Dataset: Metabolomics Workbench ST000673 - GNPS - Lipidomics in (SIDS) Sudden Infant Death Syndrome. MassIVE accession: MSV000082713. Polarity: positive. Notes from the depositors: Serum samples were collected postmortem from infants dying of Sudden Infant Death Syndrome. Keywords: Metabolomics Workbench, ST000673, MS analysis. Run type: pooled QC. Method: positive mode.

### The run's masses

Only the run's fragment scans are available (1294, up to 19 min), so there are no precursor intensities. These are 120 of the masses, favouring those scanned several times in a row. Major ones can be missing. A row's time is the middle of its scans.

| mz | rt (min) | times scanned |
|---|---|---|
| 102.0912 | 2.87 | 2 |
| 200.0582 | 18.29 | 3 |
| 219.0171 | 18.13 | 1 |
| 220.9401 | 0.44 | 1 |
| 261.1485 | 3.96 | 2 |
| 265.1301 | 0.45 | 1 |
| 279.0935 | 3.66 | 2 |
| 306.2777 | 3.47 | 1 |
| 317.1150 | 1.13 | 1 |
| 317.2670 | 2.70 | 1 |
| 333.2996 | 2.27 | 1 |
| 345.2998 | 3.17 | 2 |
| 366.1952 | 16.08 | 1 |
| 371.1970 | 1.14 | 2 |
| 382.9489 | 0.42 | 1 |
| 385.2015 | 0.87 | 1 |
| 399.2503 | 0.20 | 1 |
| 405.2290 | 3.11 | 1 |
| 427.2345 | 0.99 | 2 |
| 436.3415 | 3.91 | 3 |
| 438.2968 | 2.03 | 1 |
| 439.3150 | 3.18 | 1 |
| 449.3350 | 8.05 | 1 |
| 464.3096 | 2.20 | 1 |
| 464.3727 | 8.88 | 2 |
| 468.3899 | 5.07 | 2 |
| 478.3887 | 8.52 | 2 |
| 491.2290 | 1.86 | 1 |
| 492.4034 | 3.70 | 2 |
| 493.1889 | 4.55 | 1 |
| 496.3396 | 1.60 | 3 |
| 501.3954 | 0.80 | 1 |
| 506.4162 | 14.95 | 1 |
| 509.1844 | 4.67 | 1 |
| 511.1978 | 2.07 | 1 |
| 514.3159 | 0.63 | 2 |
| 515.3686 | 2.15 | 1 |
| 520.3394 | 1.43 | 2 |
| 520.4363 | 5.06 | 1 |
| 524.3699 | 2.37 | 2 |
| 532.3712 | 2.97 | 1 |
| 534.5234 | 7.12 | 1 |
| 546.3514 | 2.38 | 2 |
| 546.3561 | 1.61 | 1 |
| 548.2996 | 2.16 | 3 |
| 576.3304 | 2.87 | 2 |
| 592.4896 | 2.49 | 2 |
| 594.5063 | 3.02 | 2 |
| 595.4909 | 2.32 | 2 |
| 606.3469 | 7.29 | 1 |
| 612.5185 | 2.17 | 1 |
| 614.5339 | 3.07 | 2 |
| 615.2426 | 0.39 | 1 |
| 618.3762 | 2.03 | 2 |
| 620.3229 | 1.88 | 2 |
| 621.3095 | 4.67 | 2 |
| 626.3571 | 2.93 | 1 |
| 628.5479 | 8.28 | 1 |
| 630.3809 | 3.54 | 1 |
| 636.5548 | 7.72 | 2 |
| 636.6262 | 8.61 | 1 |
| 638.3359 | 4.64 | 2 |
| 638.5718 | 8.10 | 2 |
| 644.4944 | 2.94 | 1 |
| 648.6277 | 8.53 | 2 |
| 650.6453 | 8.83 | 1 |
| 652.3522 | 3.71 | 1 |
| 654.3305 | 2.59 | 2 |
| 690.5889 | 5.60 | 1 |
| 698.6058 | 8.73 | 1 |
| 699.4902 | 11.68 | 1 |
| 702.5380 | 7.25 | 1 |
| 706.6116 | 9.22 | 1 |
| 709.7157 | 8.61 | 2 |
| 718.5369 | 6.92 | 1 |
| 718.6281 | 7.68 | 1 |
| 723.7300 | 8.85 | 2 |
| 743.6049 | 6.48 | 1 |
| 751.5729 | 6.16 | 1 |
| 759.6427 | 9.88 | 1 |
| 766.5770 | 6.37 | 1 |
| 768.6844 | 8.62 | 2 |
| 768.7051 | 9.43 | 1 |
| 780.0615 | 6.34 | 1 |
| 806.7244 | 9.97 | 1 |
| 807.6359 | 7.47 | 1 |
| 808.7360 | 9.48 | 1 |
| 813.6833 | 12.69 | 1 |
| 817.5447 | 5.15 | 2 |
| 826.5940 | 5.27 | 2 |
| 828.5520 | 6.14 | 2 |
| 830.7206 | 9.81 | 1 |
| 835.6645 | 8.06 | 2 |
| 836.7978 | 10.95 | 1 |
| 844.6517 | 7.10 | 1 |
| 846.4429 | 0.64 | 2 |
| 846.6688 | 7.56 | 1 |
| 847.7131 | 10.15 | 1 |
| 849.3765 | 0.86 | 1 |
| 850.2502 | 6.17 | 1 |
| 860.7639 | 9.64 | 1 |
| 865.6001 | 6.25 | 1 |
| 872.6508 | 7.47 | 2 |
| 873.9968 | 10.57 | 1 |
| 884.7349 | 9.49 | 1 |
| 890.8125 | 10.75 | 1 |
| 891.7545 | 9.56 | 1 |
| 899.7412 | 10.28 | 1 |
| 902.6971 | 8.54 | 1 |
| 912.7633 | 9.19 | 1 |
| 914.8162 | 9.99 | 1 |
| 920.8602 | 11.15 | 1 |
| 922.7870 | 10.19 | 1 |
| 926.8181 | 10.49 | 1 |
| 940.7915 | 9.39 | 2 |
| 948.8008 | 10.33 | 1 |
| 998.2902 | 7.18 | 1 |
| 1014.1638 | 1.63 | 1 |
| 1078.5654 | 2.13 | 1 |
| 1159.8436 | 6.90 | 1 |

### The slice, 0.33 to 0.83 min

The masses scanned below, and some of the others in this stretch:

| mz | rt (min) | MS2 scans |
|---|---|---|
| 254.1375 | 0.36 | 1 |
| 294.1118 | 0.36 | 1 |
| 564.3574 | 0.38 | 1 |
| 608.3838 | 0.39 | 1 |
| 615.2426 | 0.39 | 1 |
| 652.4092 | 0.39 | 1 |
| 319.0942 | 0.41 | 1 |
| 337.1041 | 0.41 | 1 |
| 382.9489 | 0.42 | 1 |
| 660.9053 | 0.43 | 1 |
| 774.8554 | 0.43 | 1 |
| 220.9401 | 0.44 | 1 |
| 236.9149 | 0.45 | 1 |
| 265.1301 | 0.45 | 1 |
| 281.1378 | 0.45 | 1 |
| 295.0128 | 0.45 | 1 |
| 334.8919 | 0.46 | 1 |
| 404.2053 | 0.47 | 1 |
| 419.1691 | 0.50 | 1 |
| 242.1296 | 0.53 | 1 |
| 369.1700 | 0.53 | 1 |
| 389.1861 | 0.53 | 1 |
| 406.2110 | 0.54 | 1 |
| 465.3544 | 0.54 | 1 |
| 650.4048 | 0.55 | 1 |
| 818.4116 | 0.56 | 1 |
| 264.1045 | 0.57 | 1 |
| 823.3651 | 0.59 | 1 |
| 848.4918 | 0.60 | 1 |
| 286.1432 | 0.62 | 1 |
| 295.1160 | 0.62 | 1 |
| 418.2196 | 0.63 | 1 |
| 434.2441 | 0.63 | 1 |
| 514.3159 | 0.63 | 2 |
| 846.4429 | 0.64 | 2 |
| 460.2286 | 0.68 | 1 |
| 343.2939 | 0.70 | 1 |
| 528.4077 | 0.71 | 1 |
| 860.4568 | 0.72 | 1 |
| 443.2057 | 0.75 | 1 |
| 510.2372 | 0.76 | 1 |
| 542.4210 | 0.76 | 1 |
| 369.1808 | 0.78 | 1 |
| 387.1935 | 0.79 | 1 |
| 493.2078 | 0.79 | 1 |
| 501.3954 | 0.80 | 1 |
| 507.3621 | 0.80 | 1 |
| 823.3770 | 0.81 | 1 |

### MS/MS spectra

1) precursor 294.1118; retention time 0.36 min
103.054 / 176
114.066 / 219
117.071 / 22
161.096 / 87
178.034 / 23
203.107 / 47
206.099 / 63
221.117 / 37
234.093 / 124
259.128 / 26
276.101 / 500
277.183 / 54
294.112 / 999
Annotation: Precursor loses H2O to 276.101. Tentatively oxaprozin, O=C(O)CCc1nc(-c2ccccc2)c(-c2ccccc2)o1 (C18H15NO3, [M+H]+).
Ranked candidates for C18H15NO3 [M+H]+:
oxaprozin, O=C(O)CCc1nc(-c2ccccc2)c(-c2ccccc2)o1, p=0.50
not listed, p=0.50

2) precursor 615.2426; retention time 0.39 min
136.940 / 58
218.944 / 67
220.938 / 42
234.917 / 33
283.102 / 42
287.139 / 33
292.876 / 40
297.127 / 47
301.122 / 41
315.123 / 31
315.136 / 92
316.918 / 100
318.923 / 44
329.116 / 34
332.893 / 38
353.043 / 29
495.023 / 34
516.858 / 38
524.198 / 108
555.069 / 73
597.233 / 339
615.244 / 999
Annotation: Precursor loses H2O to 597.233. Best ion formula, uncertain: C33H35N4O8+.
Ranked candidates for C33H34N4O8 [M+H]+:
COc1cc(-c2ccc(N3CCCN(c4ccc(-c5cc(OC)c(C(=O)O)c(OC)c5)cn4)CC3)nc2)cc(OC)c1C(=O)O, p=0.23
not listed, p=0.77

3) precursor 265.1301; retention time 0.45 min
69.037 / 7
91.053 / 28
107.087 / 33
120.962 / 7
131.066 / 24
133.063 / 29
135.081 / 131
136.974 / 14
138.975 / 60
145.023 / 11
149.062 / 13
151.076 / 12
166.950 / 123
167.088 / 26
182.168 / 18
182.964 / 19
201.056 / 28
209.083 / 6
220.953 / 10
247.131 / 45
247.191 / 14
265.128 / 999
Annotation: Low-mass fragments fit 135.081 C9H11O+. No confident formula. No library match.

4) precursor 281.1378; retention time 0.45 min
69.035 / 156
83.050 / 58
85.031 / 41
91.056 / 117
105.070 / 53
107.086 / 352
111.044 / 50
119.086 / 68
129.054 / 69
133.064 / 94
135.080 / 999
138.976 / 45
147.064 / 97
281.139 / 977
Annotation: Ion formula C15H21O5+; adduct and structure open.

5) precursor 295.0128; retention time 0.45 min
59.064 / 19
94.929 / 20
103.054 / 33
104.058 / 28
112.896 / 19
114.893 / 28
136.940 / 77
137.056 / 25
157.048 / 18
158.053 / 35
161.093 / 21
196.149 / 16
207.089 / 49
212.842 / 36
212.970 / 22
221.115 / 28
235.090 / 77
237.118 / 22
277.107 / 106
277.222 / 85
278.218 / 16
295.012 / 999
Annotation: Likely inorganic or metal-containing ion. This scan alone may not settle the call.

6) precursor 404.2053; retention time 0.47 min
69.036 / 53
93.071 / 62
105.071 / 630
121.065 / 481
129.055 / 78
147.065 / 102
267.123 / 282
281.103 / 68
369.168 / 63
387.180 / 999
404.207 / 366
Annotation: Assigned product ions: 387.180 C22H27O6+, 267.123 C14H19O5+, 147.065 C6H11O4+, 129.055 C6H9O3+, 121.065 C8H9O+, 105.071 C8H9+. C22H30NO6+; most likely C22H26O6 as [M+NH4]+. No structure assigned.
Ranked candidates for C22H26O6 [M+NH4]+:
Cc1ccc(C2OC3COC(c4ccc(C)cc4)OC3C(C(O)CO)O2)cc1, p=0.47
Cc1cccc(C2OC3COC(c4cccc(C)c4)OC3C(C(O)CO)O2)c1, p=0.06
Cc1ccccc1C1OC2COC(c3ccccc3C)OC2C(C(O)CO)O1, p=0.05
Cc1ccc(C2OCC(C3OC(c4ccc(C)cc4)OC3C(O)CO)O2)cc1, p=0.04
not listed, p=0.38

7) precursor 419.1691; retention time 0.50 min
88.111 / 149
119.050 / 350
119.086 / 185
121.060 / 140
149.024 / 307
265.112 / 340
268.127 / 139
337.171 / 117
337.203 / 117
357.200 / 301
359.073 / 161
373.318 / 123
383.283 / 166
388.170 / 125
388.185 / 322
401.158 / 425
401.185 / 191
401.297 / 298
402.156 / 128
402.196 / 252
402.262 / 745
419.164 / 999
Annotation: Precursor loses H2O to 401.158. Low-mass fragments fit 119.086 C9H11+, 88.111 C5H14N+. No confident formula. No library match.

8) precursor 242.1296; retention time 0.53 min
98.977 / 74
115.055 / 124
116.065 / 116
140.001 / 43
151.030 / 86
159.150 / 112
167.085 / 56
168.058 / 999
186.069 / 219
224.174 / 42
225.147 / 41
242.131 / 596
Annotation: Low-mass fragments fit 115.055 C9H7+. Tentative formulas, best first: C14H16N3O+, score 0.14. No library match.

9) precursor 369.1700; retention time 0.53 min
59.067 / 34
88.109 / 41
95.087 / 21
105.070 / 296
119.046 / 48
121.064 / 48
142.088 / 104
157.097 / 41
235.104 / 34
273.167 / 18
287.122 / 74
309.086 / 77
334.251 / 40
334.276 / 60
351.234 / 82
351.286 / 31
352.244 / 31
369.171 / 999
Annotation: Best ion formula, uncertain: C22H25O5+. This ion alone may not settle the call.

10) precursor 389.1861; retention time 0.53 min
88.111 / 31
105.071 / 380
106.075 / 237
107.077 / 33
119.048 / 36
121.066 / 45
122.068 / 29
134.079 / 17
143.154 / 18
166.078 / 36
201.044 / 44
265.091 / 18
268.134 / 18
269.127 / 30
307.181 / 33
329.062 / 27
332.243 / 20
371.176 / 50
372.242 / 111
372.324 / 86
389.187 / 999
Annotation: Precursor loses H2O to 371.176. Tentative formulas, best first: C24H25N2O3+, score 0.72. If right, neutral C24H24N2O3, [M+H]+. Assuming C24H25N2O3+: fragment formulas: 371.176 C24H23N2O2+, 121.066 C8H9O+, 105.071 C8H9+. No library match.

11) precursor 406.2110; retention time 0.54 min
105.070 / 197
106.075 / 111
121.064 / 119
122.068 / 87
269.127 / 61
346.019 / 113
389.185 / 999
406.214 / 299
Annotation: Precursor loses NH3 to 389.185. Low-mass fragments fit 105.070 C8H9+. Tentative formulas, best first: C22H29N3NaO3+, score 0.13. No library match.

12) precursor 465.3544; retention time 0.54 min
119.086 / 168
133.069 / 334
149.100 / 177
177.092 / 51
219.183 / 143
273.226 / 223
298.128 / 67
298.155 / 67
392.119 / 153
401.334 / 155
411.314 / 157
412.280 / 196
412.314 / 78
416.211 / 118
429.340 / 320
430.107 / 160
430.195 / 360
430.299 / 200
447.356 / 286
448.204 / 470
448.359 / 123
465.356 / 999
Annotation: Low-mass fragments fit 119.086 C9H11+. No confident formula. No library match.

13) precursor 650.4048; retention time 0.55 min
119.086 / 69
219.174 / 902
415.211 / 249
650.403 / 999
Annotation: Low-mass fragments fit 119.086 C9H11+. Tentative formulas, best first: C39H56NO7+, score 0.29. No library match.

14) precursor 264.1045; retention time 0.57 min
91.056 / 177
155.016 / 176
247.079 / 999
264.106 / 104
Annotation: Peaks explained: 247.079 C14H15O2S+, 155.016 C7H7O2S+. Ion formula C14H18NO2S+; adduct and structure open. Class: Benzene and substituted derivatives.

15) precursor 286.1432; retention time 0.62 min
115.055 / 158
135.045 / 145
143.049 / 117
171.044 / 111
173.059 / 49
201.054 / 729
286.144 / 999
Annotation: Putatively Piperine (C17H19NO3, [M+H]+): c1(C=CC=CC(=O)N2CCCCC2)ccc2c(c1)OCO2. Class: Alkaloids and derivatives.

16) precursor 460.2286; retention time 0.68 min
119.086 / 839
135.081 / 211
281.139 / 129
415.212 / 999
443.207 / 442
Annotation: Low-mass fragments fit 135.081 C9H11O+, 119.086 C9H11+. Tentative formulas, best first: C18H39NO10P+, score 0.23. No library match.

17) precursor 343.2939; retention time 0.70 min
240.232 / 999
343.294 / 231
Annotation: Ion formula C19H39N2O3+; adduct and structure open. Class: Carboxylic acids and derivatives.

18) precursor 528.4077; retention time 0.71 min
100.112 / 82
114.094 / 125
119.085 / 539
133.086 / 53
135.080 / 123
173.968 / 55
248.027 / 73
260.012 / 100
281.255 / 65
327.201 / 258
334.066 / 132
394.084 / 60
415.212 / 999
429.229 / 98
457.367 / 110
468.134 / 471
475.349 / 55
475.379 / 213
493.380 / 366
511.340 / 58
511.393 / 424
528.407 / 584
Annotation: Low-mass fragments fit 119.085 C9H11+, 100.112 C6H14N+. No confident formula. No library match.

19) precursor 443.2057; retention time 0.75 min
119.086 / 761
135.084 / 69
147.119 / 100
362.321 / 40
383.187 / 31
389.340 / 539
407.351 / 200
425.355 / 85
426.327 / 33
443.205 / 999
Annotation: Best ion formula, uncertain: C25H31O7+. This ion alone may not settle the call.

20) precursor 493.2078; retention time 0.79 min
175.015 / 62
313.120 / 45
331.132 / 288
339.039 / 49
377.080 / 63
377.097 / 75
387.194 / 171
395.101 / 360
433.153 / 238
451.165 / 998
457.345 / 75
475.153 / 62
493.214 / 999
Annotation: Tentative formulas, best first: C26H29N4O6+, score 0.27. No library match.

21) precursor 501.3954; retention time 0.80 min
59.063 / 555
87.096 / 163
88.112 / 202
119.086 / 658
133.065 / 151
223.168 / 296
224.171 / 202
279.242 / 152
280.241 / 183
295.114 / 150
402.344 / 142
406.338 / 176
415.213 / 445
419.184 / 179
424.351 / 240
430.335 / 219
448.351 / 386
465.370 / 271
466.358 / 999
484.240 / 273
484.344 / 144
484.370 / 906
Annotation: Precursor loses NH3 to 484.370, H2O + NH3 to 466.358. Low-mass fragments fit 119.086 C9H11+, 88.112 C5H14N+. No confident formula. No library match.

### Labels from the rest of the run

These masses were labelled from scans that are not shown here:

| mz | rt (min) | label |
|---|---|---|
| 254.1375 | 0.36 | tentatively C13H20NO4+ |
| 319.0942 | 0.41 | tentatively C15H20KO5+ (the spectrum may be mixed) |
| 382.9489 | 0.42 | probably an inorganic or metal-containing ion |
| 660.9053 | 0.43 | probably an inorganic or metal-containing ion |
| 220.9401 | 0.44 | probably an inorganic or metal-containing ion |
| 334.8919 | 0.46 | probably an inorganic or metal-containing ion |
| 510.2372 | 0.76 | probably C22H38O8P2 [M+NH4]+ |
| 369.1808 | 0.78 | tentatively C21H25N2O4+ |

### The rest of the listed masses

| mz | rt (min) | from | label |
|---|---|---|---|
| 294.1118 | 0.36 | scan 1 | tentatively oxaprozin, C18H15NO3 [M+H]+ |
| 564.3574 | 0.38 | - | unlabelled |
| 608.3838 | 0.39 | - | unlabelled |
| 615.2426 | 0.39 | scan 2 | tentatively C33H35N4O8+ |
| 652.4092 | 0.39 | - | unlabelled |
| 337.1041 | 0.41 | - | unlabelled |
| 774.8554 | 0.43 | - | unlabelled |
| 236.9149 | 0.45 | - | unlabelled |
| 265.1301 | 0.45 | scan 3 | unlabelled |
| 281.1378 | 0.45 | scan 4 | C15H21O5+ |
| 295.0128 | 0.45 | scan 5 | probably an inorganic or metal-containing ion |
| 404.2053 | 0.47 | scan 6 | probably C22H26O6 [M+NH4]+ |
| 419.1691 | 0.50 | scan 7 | unlabelled |
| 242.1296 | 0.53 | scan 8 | unlabelled |
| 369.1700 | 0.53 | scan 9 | tentatively C22H25O5+ |
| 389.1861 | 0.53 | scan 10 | unlabelled |
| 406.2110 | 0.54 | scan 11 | unlabelled |
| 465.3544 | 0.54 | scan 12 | unlabelled |
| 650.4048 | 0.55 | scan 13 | unlabelled |
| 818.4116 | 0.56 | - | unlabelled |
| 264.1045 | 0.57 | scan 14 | C14H18NO2S+ |
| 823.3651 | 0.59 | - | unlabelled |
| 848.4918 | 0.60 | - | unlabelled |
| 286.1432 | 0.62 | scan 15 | putatively Piperine, C17H19NO3 [M+H]+ |
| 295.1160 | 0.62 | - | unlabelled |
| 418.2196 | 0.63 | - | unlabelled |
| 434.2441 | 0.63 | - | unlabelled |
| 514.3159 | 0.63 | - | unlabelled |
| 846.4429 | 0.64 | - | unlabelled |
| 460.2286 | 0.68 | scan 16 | unlabelled |
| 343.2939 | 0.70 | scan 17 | C19H39N2O3+ |
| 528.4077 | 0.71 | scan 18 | unlabelled |
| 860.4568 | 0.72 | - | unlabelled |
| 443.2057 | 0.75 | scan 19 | tentatively C25H31O7+ |
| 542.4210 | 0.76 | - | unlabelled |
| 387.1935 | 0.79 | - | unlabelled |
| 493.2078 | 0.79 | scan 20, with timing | probably [M+H]+ of the molecule that gives 510.2372 (C22H38O8P2) |
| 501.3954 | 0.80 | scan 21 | unlabelled |
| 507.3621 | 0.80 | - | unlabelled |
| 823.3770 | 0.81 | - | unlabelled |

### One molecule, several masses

- At 0.76 min, 2 masses probably come from one molecule, C22H38O8P2: 510.2372 [M+NH4]+ and 493.2078 [M+H]+.